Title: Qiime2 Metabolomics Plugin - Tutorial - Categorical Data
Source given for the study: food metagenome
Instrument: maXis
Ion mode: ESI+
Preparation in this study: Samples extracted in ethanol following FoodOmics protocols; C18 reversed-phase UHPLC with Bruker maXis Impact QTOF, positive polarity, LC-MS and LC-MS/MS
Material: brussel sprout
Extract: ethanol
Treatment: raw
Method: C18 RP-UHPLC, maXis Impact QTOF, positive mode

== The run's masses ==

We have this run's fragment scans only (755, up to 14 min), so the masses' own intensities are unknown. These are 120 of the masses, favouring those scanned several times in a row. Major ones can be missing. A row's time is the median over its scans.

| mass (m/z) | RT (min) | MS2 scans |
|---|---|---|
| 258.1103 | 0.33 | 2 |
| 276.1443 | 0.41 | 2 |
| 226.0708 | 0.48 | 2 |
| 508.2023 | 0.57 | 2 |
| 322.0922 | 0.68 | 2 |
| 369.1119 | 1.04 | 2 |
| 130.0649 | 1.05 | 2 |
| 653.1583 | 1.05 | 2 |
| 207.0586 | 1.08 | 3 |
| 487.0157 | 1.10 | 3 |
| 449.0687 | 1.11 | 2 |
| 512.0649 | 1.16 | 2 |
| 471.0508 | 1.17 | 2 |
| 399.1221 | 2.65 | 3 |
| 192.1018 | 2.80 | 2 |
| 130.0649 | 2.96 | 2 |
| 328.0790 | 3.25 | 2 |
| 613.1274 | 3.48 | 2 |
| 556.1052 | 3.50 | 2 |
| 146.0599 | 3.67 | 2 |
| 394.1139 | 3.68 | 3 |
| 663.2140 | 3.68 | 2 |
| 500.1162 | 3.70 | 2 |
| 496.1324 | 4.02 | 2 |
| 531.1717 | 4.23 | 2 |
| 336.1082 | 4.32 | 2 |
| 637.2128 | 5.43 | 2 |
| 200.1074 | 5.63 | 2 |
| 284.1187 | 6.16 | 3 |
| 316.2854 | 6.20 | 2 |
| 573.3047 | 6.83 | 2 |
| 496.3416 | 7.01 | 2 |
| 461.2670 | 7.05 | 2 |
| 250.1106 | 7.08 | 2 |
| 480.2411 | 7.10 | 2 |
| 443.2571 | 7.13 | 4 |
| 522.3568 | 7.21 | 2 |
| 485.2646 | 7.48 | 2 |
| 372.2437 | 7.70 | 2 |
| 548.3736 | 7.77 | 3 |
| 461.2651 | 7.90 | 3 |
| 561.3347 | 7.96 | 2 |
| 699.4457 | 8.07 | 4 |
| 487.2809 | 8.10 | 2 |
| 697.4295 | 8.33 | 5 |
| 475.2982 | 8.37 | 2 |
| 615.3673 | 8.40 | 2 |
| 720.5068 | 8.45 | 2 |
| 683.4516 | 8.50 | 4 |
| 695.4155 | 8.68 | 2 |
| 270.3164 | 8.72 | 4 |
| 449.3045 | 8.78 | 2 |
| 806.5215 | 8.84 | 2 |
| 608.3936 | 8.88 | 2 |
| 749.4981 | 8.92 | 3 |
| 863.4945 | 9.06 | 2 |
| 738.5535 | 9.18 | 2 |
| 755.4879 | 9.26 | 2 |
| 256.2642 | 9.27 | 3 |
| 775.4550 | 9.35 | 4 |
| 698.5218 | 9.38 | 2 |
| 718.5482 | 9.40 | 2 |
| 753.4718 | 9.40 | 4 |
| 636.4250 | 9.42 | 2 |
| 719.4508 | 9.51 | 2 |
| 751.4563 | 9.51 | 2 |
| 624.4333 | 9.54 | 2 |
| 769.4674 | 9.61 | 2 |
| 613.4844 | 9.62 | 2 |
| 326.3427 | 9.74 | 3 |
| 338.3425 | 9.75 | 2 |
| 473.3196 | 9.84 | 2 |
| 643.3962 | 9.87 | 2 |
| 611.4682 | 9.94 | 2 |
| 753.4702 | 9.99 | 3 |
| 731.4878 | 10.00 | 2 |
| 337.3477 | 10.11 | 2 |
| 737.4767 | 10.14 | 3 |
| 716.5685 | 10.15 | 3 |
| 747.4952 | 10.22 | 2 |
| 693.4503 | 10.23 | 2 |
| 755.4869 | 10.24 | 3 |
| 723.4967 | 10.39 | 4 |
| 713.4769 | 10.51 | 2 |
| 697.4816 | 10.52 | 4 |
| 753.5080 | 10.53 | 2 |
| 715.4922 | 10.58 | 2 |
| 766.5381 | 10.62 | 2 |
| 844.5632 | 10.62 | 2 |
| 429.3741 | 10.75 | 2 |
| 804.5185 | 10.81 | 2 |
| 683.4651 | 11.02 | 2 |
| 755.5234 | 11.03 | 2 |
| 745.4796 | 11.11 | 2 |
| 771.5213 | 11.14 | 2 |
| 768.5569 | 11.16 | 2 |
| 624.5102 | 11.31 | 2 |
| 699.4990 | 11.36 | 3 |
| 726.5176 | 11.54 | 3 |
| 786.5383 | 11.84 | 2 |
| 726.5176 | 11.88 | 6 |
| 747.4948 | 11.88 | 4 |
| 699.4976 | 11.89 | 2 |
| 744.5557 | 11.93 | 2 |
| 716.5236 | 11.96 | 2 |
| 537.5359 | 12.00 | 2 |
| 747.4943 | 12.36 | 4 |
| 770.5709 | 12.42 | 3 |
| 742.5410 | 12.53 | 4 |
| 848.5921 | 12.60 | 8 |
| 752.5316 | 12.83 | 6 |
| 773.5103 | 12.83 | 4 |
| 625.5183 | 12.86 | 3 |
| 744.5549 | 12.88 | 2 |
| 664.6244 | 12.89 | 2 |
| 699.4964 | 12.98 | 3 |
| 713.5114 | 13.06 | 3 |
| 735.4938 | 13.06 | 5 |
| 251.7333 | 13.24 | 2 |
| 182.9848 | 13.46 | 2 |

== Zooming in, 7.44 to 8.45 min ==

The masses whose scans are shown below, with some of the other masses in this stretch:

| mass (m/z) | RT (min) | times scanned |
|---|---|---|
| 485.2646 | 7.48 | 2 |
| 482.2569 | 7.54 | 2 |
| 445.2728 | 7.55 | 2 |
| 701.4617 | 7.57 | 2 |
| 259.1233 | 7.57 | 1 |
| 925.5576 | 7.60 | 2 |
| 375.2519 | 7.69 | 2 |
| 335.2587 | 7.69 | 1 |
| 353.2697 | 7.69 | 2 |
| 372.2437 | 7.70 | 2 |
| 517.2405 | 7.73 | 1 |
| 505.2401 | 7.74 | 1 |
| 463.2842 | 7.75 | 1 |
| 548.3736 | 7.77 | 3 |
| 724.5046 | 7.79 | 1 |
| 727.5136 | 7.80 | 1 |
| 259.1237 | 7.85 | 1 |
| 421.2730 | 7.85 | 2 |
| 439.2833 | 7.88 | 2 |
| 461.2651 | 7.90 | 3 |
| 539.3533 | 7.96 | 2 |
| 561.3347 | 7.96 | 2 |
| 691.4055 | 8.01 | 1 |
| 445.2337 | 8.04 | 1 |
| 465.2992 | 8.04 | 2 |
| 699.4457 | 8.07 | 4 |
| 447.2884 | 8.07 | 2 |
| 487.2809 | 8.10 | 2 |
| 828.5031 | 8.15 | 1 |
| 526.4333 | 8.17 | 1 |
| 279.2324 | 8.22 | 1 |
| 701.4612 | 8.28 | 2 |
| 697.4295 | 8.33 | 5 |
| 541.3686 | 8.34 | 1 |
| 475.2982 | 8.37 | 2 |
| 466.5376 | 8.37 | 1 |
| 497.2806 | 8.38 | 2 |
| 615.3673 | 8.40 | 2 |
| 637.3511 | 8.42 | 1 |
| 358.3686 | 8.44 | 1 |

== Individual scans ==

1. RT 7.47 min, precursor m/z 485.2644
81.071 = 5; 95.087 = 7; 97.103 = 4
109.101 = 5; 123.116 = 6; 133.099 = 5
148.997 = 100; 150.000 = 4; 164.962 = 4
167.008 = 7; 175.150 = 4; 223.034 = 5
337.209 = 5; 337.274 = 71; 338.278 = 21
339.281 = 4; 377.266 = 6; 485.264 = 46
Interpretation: Tentatively CCCCCC=CCC=CCCCCCCCC(=O)OCC(O)COP(=O)(O)OCC or a related isomer (C23H43O7P, [M+Na]+). Confidence 0.52.
Assigned peaks:
  109.101: C8H13+
  123.116: C9H15+
  148.997: C2H7NaO4P+
  167.008: C2H9NaO5P+
  223.034: C5H13NaO6P+
  337.274: C21H37O3+
  485.264: C23H43NaO7P+ (precursor)
Possible structures for C23H43O7P [M+Na]+ (probability):
  35% CCCCCC=CCC=CCCCCCCCC(=O)OCC(O)COP(=O)(O)OCC
  7% CCCCCC=CCC=CCCCCCCCC(=O)OCC(O)COP(=O)(OC)OC (in silico)
  58% other

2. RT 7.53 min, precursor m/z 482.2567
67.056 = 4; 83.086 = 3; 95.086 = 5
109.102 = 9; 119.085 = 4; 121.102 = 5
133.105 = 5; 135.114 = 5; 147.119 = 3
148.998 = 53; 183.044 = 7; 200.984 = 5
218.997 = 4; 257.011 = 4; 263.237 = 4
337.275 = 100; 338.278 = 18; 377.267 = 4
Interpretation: Low-mass fragments fit 109.102 C8H13+, 95.086 C7H11+.

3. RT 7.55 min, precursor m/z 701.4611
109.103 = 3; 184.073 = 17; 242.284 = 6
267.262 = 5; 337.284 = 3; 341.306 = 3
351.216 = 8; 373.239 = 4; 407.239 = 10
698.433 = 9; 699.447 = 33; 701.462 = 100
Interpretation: Tentative formulas, best first: C43H59F2N4O2+ 0.20.

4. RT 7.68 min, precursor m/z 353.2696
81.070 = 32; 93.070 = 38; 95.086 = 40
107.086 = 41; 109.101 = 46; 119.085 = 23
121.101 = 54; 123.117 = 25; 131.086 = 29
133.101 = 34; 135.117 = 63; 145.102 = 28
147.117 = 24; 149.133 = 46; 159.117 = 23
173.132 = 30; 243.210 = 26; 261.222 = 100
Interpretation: Probably MG 18:3, C21H36O4, as [M+H]+. Confidence 0.82.
Assigned peaks:
  81.070: C6H9+
  93.070: C7H9+
  95.086: C7H11+
  107.086: C8H11+
  109.101: C8H13+
  119.085: C9H11+
  121.101: C9H13+
  123.117: C9H15+
  131.086: C10H11+
  133.101: C10H13+
  135.117: C10H15+
  145.102: C11H13+
  147.117: C11H15+
  149.133: C11H17+
  159.117: C12H15+
  173.132: C13H17+
  243.210: C18H27+
  261.222: C18H29O+ loss of C3H8O3

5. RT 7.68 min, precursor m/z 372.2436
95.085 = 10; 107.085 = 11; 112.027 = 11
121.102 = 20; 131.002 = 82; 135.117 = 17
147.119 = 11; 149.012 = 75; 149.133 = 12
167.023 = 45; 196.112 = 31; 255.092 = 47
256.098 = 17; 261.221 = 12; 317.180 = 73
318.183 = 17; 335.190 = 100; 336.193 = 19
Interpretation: Low-mass fragments fit 149.133 C11H17+, 135.117 C10H15+, 121.102 C9H13+, 107.085 C8H11+, 95.085 C7H11+.

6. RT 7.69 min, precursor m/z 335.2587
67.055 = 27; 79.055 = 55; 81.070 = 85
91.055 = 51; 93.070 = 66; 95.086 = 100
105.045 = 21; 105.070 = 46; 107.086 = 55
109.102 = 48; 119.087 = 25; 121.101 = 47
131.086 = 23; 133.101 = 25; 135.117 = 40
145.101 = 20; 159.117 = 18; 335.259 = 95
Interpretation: Comes out with scan 4, and together they fit one molecule, C21H36O4, as [M+H]+ there and [M+H-H2O]+ here. Tentatively the lipid MG 18:3 (C21H36O4, [M+H-H2O]+). Confidence 0.68.
Assigned peaks:
  67.055: C5H7+
  79.055: C6H7+
  81.070: C6H9+
  91.055: C7H7+
  93.070: C7H9+
  95.086: C7H11+
  105.070: C8H9+
  107.086: C8H11+
  109.102: C8H13+
  121.101: C9H13+
  131.086: C10H11+
  133.101: C10H13+
  135.117: C10H15+
  145.101: C11H13+
  159.117: C12H15+
  335.259: C21H35O3+ (precursor)

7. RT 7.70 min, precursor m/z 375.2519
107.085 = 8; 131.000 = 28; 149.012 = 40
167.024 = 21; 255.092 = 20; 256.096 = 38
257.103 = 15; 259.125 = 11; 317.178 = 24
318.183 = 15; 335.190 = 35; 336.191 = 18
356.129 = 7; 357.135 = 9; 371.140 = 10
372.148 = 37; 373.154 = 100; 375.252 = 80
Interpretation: Comes out with scan 4, and together they fit one molecule, C21H36O4, as [M+H]+ there and [M+Na]+ here. That would make the ion C21H36NaO4+.

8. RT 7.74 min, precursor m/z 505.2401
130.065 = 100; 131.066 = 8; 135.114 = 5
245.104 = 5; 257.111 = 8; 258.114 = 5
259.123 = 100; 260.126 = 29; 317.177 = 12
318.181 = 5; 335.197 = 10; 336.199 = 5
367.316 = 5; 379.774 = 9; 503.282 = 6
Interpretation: Tentative composition C35H29N4+. Confidence 0.54.
Assigned peaks:
  130.065: C9H8N+
  259.123: C18H15N2+
  317.177: C20H21N4+

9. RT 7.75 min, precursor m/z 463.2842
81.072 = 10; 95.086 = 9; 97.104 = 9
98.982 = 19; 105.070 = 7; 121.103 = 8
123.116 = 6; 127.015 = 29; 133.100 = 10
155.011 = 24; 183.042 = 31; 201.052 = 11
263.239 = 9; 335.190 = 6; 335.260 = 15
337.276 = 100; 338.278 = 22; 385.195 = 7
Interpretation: Tentatively CCCCCC=CCC=CCCCCCCCC(=O)OCC(O)COP(=O)(O)OCC or a related isomer (C23H43O7P, [M+H]+). Confidence 0.52.
Assigned peaks:
  95.086: C7H11+
  105.070: C8H9+
  123.116: C9H15+
  127.015: C2H8O4P+
  133.100: C10H13+
  155.011: C3H8O5P+
  183.042: C5H12O5P+
  201.052: C5H14O6P+
  335.260: C21H35O3+
  337.276: C21H37O3+
Possible structures for C23H43O7P [M+H]+ (probability):
  41% CCCCCC=CCC=CCCCCCCCC(=O)OCC(O)COP(=O)(O)OCC
  5% CCCCCC=CCC=CCCCCCCCC(=O)OC(CO)COP(=O)(O)OCC (in silico)
  54% other

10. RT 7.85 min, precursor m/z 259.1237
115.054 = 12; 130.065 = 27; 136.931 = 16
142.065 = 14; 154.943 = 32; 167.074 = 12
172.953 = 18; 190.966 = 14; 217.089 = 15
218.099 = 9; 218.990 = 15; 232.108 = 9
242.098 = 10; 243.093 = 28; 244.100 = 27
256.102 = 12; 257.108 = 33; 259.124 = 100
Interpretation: Composition C18H15N2+; not identified further.

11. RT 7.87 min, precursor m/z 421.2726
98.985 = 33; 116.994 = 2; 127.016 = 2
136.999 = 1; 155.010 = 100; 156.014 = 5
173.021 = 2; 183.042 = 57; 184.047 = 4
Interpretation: Tentative composition C21H42O6P+. Confidence 0.58.
Assigned peaks:
  98.985: H4O4P+
  155.010: C3H8O5P+
  183.042: C5H12O5P+

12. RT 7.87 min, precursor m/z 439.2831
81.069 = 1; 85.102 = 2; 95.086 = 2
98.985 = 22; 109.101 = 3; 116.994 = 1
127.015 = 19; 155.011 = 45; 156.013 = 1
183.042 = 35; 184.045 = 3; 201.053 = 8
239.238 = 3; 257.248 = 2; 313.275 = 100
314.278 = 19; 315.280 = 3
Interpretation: Tentatively CCCCCCCCCCCCCCCC(=O)OCC(O)COP(=O)(O)OCC or a related isomer (C21H43O7P, [M+H]+). Confidence 0.69. Class: Glycerophospholipids.
Assigned peaks:
  98.985: H4O4P+
  127.015: C2H8O4P+
  155.011: C3H8O5P+
  183.042: C5H12O5P+
  201.053: C5H14O6P+
  313.275: C19H37O3+

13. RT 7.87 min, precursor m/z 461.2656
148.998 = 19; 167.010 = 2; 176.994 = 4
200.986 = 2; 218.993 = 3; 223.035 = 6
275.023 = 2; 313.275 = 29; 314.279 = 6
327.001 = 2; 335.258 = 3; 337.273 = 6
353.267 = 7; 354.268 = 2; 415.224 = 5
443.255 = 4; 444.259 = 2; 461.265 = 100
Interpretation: Elutes with scan 12, and together they fit one molecule, C21H43O7P, as [M+H]+ there and [M+Na]+ here. Tentatively CCCCCCCCCCCCCCCC(=O)OCC(O)COP(=O)(O)OCC or a related isomer (C21H43O7P, [M+Na]+). Confidence 0.65.
Assigned peaks:
  148.998: C2H7NaO4P+
  223.035: C5H13NaO6P+
  313.275: C19H37O3+
  337.273: C19H38NaO3+
  415.224: C19H37NaO6P+ loss of C2H6O
  443.255: C21H41NaO6P+ loss of H2O
  461.265: C21H43NaO7P+ (precursor)

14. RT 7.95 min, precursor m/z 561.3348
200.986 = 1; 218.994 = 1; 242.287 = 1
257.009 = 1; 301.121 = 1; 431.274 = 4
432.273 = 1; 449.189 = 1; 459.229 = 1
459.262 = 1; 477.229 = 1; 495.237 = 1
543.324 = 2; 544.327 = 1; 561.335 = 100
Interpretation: Tentative composition C29H50N2NaO5S+. Confidence 0.74.
Assigned peaks:
  200.986: C7H5O5S+
  459.229: C23H36N2NaO4S+
  459.262: C24H40N2NaO3S+
  543.324: C29H48N2NaO4S+ loss of H2O
  544.327: C29H49N2NaO4S+•
  561.335: C29H50N2NaO5S+ (precursor)

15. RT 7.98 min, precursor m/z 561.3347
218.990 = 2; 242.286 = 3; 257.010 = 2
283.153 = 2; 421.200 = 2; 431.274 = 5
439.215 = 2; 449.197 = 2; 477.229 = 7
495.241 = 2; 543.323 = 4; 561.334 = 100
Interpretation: Tentative composition C29H50N2NaO5S+. This scan alone may not settle the call.

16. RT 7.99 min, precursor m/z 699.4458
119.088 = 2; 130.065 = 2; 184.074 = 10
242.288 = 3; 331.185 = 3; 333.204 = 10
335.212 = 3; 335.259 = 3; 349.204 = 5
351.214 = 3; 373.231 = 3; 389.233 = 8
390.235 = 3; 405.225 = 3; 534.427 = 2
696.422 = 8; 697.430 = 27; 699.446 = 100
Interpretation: Low-mass fragments fit 130.065 C9H8N+. Tentative formulas, best first: C43H57F2N4O2+ 0.15.

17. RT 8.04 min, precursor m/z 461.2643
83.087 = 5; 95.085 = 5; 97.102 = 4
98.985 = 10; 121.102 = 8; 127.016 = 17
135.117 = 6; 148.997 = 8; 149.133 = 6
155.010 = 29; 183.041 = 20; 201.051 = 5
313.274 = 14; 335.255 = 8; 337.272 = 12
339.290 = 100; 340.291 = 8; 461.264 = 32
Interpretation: Elutes with scan 12, and together they fit one molecule, C21H43O7P, as [M+H]+ there and [M+Na]+ here. So this ion is probably C21H43NaO7P+.

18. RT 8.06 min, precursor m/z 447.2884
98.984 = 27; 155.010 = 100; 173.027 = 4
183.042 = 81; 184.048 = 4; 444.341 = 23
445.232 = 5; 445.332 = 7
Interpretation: Tentatively the lipid LPA 20:1 (C23H45O7P, [M+H-H2O]+). This ion alone may not settle the call. Confidence 0.54.
Assigned peaks:
  98.984: H4O4P+
  155.010: C3H8O5P+
  183.042: C5H12O5P+

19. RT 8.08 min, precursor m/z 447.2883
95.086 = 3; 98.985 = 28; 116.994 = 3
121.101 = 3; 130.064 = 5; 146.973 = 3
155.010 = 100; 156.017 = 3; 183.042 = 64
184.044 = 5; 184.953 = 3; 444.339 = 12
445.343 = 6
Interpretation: Tentatively the lipid LPA 20:1 (C23H45O7P, [M+H-H2O]+). This ion alone may not settle the call. Confidence 0.52.
Assigned peaks:
  98.985: H4O4P+
  155.010: C3H8O5P+
  183.042: C5H12O5P+

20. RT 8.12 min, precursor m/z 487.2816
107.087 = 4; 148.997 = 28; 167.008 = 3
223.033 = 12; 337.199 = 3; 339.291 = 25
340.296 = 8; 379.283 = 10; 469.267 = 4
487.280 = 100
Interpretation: Ion C23H45NaO7P+, likely [M+Na]+ of C23H45O7P; structure open. Confidence 0.94. Class: Glycerophospholipids.
Assigned peaks:
  148.997: C2H7NaO4P+
  167.008: C2H9NaO5P+
  223.033: C5H13NaO6P+
  339.291: C21H39O3+
  469.267: C23H43NaO6P+ loss of H2O
  487.280: C23H45NaO7P+ (precursor)
Possible structures for C23H45O7P [M+Na]+ (probability):
  45% CCCCCCCCC=CCCCCCCCC(=O)OCC(O)COP(=O)(O)OCC
  25% CCCCCCCCC=CCCCCCCCC(=O)OCC(O)COP(=O)(OC)OC
  30% other

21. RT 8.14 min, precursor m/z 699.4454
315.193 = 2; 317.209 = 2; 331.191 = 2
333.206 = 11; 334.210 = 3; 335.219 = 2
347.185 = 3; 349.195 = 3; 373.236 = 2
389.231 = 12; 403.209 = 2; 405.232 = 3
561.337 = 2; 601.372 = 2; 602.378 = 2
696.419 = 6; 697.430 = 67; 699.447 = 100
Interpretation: Tentative formulas, best first: C43H57F2N4O2+ 0.18.

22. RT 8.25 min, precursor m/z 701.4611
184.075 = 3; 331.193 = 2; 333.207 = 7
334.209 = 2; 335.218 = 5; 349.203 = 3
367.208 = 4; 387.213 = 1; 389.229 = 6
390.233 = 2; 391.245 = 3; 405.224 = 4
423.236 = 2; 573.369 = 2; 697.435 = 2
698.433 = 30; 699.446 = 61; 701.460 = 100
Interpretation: Tentative formulas, best first: C46H58FN4O+ 0.29; C43H59F2N4O2+ 0.19.

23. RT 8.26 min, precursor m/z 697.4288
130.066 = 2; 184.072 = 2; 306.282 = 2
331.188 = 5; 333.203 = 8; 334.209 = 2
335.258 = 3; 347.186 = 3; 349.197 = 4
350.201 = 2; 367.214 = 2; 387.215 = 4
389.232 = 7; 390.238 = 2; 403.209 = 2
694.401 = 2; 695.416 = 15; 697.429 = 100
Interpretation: Low-mass fragments fit 130.066 C9H8N+.

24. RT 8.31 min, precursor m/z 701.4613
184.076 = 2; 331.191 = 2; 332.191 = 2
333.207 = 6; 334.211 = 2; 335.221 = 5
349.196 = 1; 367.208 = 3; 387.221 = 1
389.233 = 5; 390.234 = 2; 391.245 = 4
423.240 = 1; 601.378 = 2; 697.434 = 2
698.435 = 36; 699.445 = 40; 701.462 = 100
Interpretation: Tentative formulas, best first: C43H59F2N4O2+ 0.18.

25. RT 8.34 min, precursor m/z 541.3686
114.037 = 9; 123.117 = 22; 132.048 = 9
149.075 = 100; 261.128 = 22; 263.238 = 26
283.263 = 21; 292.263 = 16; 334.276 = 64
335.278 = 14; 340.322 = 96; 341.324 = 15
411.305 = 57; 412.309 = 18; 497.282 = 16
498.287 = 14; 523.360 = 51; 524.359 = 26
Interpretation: Ion C29H53N2O5S+, likely [M+H]+ of C29H52N2O5S; structure open. Confidence 0.85. Class: Fatty Acyls.
Assigned peaks:
  114.037: C5H8NS+
  123.117: C9H15+
  132.048: C5H10NOS+
  149.075: C5H13N2OS+
  263.238: C18H31O+
  283.263: C18H35O2+
  292.263: C19H34NO+
  340.322: C21H42NO2+
  523.360: C29H51N2O4S+ loss of H2O
Possible structures for C29H52N2O5S [M+H]+ (probability):
  21% CCCCCC=CCC=CCCCCCCCC(=O)SCCNC(=O)CCNC(=O)C(O)C(C)(C)CO (in silico)
  79% other

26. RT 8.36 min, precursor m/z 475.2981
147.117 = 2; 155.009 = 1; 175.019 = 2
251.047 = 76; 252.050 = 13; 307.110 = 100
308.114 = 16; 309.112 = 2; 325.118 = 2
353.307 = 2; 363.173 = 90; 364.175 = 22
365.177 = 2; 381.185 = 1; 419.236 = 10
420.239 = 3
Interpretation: Ion C28H44O4P+, likely [M+H]+ of C28H43O4P; structure open. Confidence 0.90. Class: Organic phosphoric acids and derivatives.
Assigned peaks:
  307.110: C16H20O4P+
  363.173: C20H28O4P+
  419.236: C24H36O4P+ loss of C4H8

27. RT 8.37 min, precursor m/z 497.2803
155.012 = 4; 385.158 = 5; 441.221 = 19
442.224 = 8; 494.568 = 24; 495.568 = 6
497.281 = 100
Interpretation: Appears at about the same time as scan 26, and the two masses fit one molecule, C28H43O4P, as [M+H]+ there and [M+Na]+ here. So this ion is probably C28H43NaO4P+.

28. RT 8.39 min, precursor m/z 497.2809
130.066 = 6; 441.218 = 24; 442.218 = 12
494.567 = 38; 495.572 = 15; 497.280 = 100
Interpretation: Elutes with scan 26, and together they fit one molecule, C28H43O4P, as [M+H]+ there and [M+Na]+ here. The ion is then C28H43NaO4P+.

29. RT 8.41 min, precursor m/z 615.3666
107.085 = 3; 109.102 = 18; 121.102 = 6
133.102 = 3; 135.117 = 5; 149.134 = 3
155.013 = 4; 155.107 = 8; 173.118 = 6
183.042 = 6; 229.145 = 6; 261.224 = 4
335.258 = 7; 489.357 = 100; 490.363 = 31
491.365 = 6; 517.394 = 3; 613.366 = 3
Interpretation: Low-mass fragments fit 135.117 C10H15+, 121.102 C9H13+, 109.102 C8H13+.

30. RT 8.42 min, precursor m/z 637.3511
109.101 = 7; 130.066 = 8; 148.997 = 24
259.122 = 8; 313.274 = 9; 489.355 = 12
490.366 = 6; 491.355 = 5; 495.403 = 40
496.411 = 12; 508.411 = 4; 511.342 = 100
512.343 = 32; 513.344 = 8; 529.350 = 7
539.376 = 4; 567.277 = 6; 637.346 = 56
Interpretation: Low-mass fragments fit 130.066 C9H8N+, 109.101 C8H13+.

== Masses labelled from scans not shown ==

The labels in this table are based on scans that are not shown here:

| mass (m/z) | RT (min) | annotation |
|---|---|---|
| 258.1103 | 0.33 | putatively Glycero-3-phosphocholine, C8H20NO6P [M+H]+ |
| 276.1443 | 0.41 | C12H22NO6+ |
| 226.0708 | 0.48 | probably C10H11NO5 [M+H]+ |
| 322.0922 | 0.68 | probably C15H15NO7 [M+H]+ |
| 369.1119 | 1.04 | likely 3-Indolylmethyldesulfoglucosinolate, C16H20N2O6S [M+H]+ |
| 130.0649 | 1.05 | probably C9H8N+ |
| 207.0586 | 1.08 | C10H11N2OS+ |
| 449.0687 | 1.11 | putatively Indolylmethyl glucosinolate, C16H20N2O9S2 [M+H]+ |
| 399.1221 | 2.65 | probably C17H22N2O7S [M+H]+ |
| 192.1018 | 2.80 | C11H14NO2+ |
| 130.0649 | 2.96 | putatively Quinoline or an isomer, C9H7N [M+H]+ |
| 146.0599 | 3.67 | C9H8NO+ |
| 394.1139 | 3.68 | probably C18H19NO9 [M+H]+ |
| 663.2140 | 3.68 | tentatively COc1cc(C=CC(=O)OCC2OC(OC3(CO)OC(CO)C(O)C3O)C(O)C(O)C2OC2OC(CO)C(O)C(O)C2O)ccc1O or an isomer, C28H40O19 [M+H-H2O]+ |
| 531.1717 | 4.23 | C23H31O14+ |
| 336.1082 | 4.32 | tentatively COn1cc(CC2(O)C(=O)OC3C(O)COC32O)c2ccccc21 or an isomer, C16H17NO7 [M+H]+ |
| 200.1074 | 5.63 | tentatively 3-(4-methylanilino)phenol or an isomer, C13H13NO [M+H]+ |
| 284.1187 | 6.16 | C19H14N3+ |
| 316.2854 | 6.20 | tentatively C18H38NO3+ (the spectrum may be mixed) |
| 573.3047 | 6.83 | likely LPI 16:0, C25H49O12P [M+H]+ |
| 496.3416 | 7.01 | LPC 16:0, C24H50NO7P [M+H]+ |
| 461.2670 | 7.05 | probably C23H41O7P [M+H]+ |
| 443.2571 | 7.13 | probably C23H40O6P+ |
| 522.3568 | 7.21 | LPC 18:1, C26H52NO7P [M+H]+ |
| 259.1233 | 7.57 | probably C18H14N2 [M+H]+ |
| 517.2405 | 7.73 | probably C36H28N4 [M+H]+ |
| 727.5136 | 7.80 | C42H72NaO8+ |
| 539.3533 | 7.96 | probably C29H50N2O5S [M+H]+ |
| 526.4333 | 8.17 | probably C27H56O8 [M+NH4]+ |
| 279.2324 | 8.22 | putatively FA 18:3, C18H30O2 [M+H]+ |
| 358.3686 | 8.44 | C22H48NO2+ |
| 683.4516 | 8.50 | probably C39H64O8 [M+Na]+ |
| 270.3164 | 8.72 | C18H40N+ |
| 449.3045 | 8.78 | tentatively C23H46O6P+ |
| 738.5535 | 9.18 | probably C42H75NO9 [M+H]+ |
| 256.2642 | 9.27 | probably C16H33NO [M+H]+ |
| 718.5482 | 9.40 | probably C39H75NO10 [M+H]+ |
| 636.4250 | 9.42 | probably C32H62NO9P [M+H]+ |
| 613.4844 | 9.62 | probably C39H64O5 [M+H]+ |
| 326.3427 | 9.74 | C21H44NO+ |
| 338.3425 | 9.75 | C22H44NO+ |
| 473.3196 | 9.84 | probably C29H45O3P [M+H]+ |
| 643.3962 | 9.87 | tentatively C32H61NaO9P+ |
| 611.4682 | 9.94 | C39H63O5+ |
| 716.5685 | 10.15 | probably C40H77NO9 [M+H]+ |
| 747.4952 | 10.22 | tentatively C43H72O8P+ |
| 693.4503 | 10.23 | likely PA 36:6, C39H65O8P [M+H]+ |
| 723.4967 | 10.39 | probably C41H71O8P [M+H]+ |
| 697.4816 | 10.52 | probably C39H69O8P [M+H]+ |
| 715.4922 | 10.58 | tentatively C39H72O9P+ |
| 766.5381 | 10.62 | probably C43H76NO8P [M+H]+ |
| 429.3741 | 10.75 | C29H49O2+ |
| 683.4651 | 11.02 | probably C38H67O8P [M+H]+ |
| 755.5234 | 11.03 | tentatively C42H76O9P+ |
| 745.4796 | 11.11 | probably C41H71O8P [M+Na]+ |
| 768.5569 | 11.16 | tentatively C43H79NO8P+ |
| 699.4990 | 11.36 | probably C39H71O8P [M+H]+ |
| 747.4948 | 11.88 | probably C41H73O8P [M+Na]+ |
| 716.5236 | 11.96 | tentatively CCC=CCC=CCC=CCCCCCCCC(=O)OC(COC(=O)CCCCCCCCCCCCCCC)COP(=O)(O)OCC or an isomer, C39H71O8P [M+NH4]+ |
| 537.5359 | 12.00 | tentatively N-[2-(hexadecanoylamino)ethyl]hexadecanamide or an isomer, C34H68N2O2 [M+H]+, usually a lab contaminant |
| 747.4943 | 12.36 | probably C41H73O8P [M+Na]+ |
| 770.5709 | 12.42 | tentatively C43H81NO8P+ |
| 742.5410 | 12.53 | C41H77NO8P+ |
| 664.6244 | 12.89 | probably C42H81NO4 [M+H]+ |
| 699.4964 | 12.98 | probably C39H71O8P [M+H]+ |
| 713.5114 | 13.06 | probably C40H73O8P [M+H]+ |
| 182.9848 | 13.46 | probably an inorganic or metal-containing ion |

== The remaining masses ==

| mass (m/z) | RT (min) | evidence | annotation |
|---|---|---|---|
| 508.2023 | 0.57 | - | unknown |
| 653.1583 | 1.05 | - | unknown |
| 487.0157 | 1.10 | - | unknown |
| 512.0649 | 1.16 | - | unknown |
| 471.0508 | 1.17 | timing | probably [M+Na]+ of the molecule that gives 449.0687 (putatively Indolylmethyl glucosinolate) |
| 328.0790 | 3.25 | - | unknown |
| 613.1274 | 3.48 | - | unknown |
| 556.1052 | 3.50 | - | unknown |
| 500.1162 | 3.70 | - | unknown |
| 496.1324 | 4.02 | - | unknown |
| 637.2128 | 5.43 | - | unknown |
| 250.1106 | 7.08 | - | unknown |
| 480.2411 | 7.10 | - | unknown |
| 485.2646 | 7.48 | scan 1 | tentatively CCCCCC=CCC=CCCCCCCCC(=O)OCC(O)COP(=O)(O)OCC or an isomer, C23H43O7P [M+Na]+ |
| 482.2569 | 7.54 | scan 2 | unknown |
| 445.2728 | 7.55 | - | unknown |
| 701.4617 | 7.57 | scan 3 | unknown |
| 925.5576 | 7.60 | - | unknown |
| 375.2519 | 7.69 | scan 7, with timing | probably [M+Na]+ of the molecule that gives 353.2697 (likely MG 18:3) |
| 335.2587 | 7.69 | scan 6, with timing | probably [M+H-H2O]+ of the molecule that gives 353.2697 (likely MG 18:3) |
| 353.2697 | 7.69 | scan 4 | likely MG 18:3, C21H36O4 [M+H]+ |
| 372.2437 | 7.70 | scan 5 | unknown |
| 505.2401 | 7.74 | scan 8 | tentatively C35H29N4+ |
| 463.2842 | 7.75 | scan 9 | tentatively CCCCCC=CCC=CCCCCCCCC(=O)OCC(O)COP(=O)(O)OCC or an isomer, C23H43O7P [M+H]+ |
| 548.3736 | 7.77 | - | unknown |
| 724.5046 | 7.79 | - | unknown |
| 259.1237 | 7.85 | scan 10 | probably C18H15N2+ |
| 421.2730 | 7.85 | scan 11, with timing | probably [M+H-H2O]+ of the molecule that gives 439.2833 (tentatively CCCCCCCCCCCCCCCC(=O)OCC(O)COP(=O)(O)OCC or an isomer) |
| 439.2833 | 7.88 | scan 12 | tentatively CCCCCCCCCCCCCCCC(=O)OCC(O)COP(=O)(O)OCC or an isomer, C21H43O7P [M+H]+ |
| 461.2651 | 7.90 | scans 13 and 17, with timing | probably [M+Na]+ of the molecule that gives 439.2833 (tentatively CCCCCCCCCCCCCCCC(=O)OCC(O)COP(=O)(O)OCC or an isomer) |
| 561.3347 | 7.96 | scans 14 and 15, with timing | probably [M+Na]+ of the molecule that gives 539.3533 (C29H50N2O5S) |
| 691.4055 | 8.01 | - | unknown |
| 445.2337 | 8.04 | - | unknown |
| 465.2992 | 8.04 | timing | probably [M+H]+ of the molecule that gives 487.2809 (C23H45O7P) |
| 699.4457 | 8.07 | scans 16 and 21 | unknown |
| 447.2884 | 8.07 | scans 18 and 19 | tentatively LPA 20:1, C23H45O7P [M+H-H2O]+ |
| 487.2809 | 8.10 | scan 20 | probably C23H45O7P [M+Na]+ |
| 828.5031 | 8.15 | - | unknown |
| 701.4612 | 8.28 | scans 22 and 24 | unknown |
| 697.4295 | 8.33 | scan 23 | unknown |
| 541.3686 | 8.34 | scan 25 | probably C29H52N2O5S [M+H]+ |
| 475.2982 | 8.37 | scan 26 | probably C28H43O4P [M+H]+ |
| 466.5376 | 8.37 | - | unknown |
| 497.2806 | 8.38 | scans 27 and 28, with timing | probably [M+Na]+ of the molecule that gives 475.2982 (C28H43O4P) |
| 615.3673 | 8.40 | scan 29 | unknown |
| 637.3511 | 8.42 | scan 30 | unknown |
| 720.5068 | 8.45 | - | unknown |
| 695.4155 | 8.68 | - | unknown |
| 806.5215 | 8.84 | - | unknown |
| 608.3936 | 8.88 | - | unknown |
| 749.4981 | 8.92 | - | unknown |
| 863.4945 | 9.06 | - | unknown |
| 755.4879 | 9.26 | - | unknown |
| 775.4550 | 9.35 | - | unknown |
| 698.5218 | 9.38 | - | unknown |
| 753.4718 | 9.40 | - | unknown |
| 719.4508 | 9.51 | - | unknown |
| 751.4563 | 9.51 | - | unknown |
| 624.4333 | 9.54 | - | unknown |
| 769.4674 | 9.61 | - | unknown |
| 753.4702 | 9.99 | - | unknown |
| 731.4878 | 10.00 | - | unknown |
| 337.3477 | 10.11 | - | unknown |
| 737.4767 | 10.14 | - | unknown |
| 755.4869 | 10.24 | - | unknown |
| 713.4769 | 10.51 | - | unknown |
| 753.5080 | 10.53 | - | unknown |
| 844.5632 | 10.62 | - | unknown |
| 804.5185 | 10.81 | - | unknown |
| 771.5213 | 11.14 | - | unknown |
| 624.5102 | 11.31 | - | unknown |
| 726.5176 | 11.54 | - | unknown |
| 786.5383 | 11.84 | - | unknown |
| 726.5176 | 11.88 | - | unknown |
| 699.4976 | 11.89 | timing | probably [M+H]+ of the molecule that gives 716.5236 (C39H71O8P) |
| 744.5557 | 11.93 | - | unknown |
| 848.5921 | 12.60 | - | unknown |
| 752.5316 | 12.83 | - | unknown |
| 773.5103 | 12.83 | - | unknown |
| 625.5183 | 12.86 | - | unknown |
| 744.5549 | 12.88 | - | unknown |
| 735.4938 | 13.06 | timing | probably [M+Na]+ of the molecule that gives 713.5114 (C40H73O8P) |
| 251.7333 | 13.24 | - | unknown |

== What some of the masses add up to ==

- At 1.11 min, 2 masses probably come from one molecule, putatively Indolylmethyl glucosinolate (C16H20N2O9S2): 449.0687 [M+H]+ and 471.0508 [M+Na]+.
- At 7.69 min, 3 masses probably come from one molecule, likely MG 18:3 (C21H36O4): 353.2697 [M+H]+, 375.2519 [M+Na]+ and 335.2587 [M+H-H2O]+.
- At 7.88 min, 3 masses probably come from one molecule, tentatively CCCCCCCCCCCCCCCC(=O)OCC(O)COP(=O)(O)OCC or an isomer (C21H43O7P): 439.2833 [M+H]+, 461.2651 [M+Na]+ and 421.2730 [M+H-H2O]+.
- At 7.96 min, 2 masses probably come from one molecule, C29H50N2O5S: 539.3533 [M+H]+ and 561.3347 [M+Na]+.
- At 8.10 min, 2 masses probably come from one molecule, C23H45O7P: 487.2809 [M+Na]+ and 465.2992 [M+H]+.
- At 8.37 min, 2 masses probably come from one molecule, C28H43O4P: 475.2982 [M+H]+ and 497.2806 [M+Na]+.
- At 11.96 min, 2 masses probably come from one molecule, tentatively CCC=CCC=CCC=CCCCCCCCC(=O)OC(COC(=O)CCCCCCCCCCCCCCC)COP(=O)(O)OCC or an isomer (C39H71O8P): 716.5236 [M+NH4]+ and 699.4976 [M+H]+.
- At 13.06 min, 2 masses probably come from one molecule, C40H73O8P: 713.5114 [M+H]+ and 735.4938 [M+Na]+.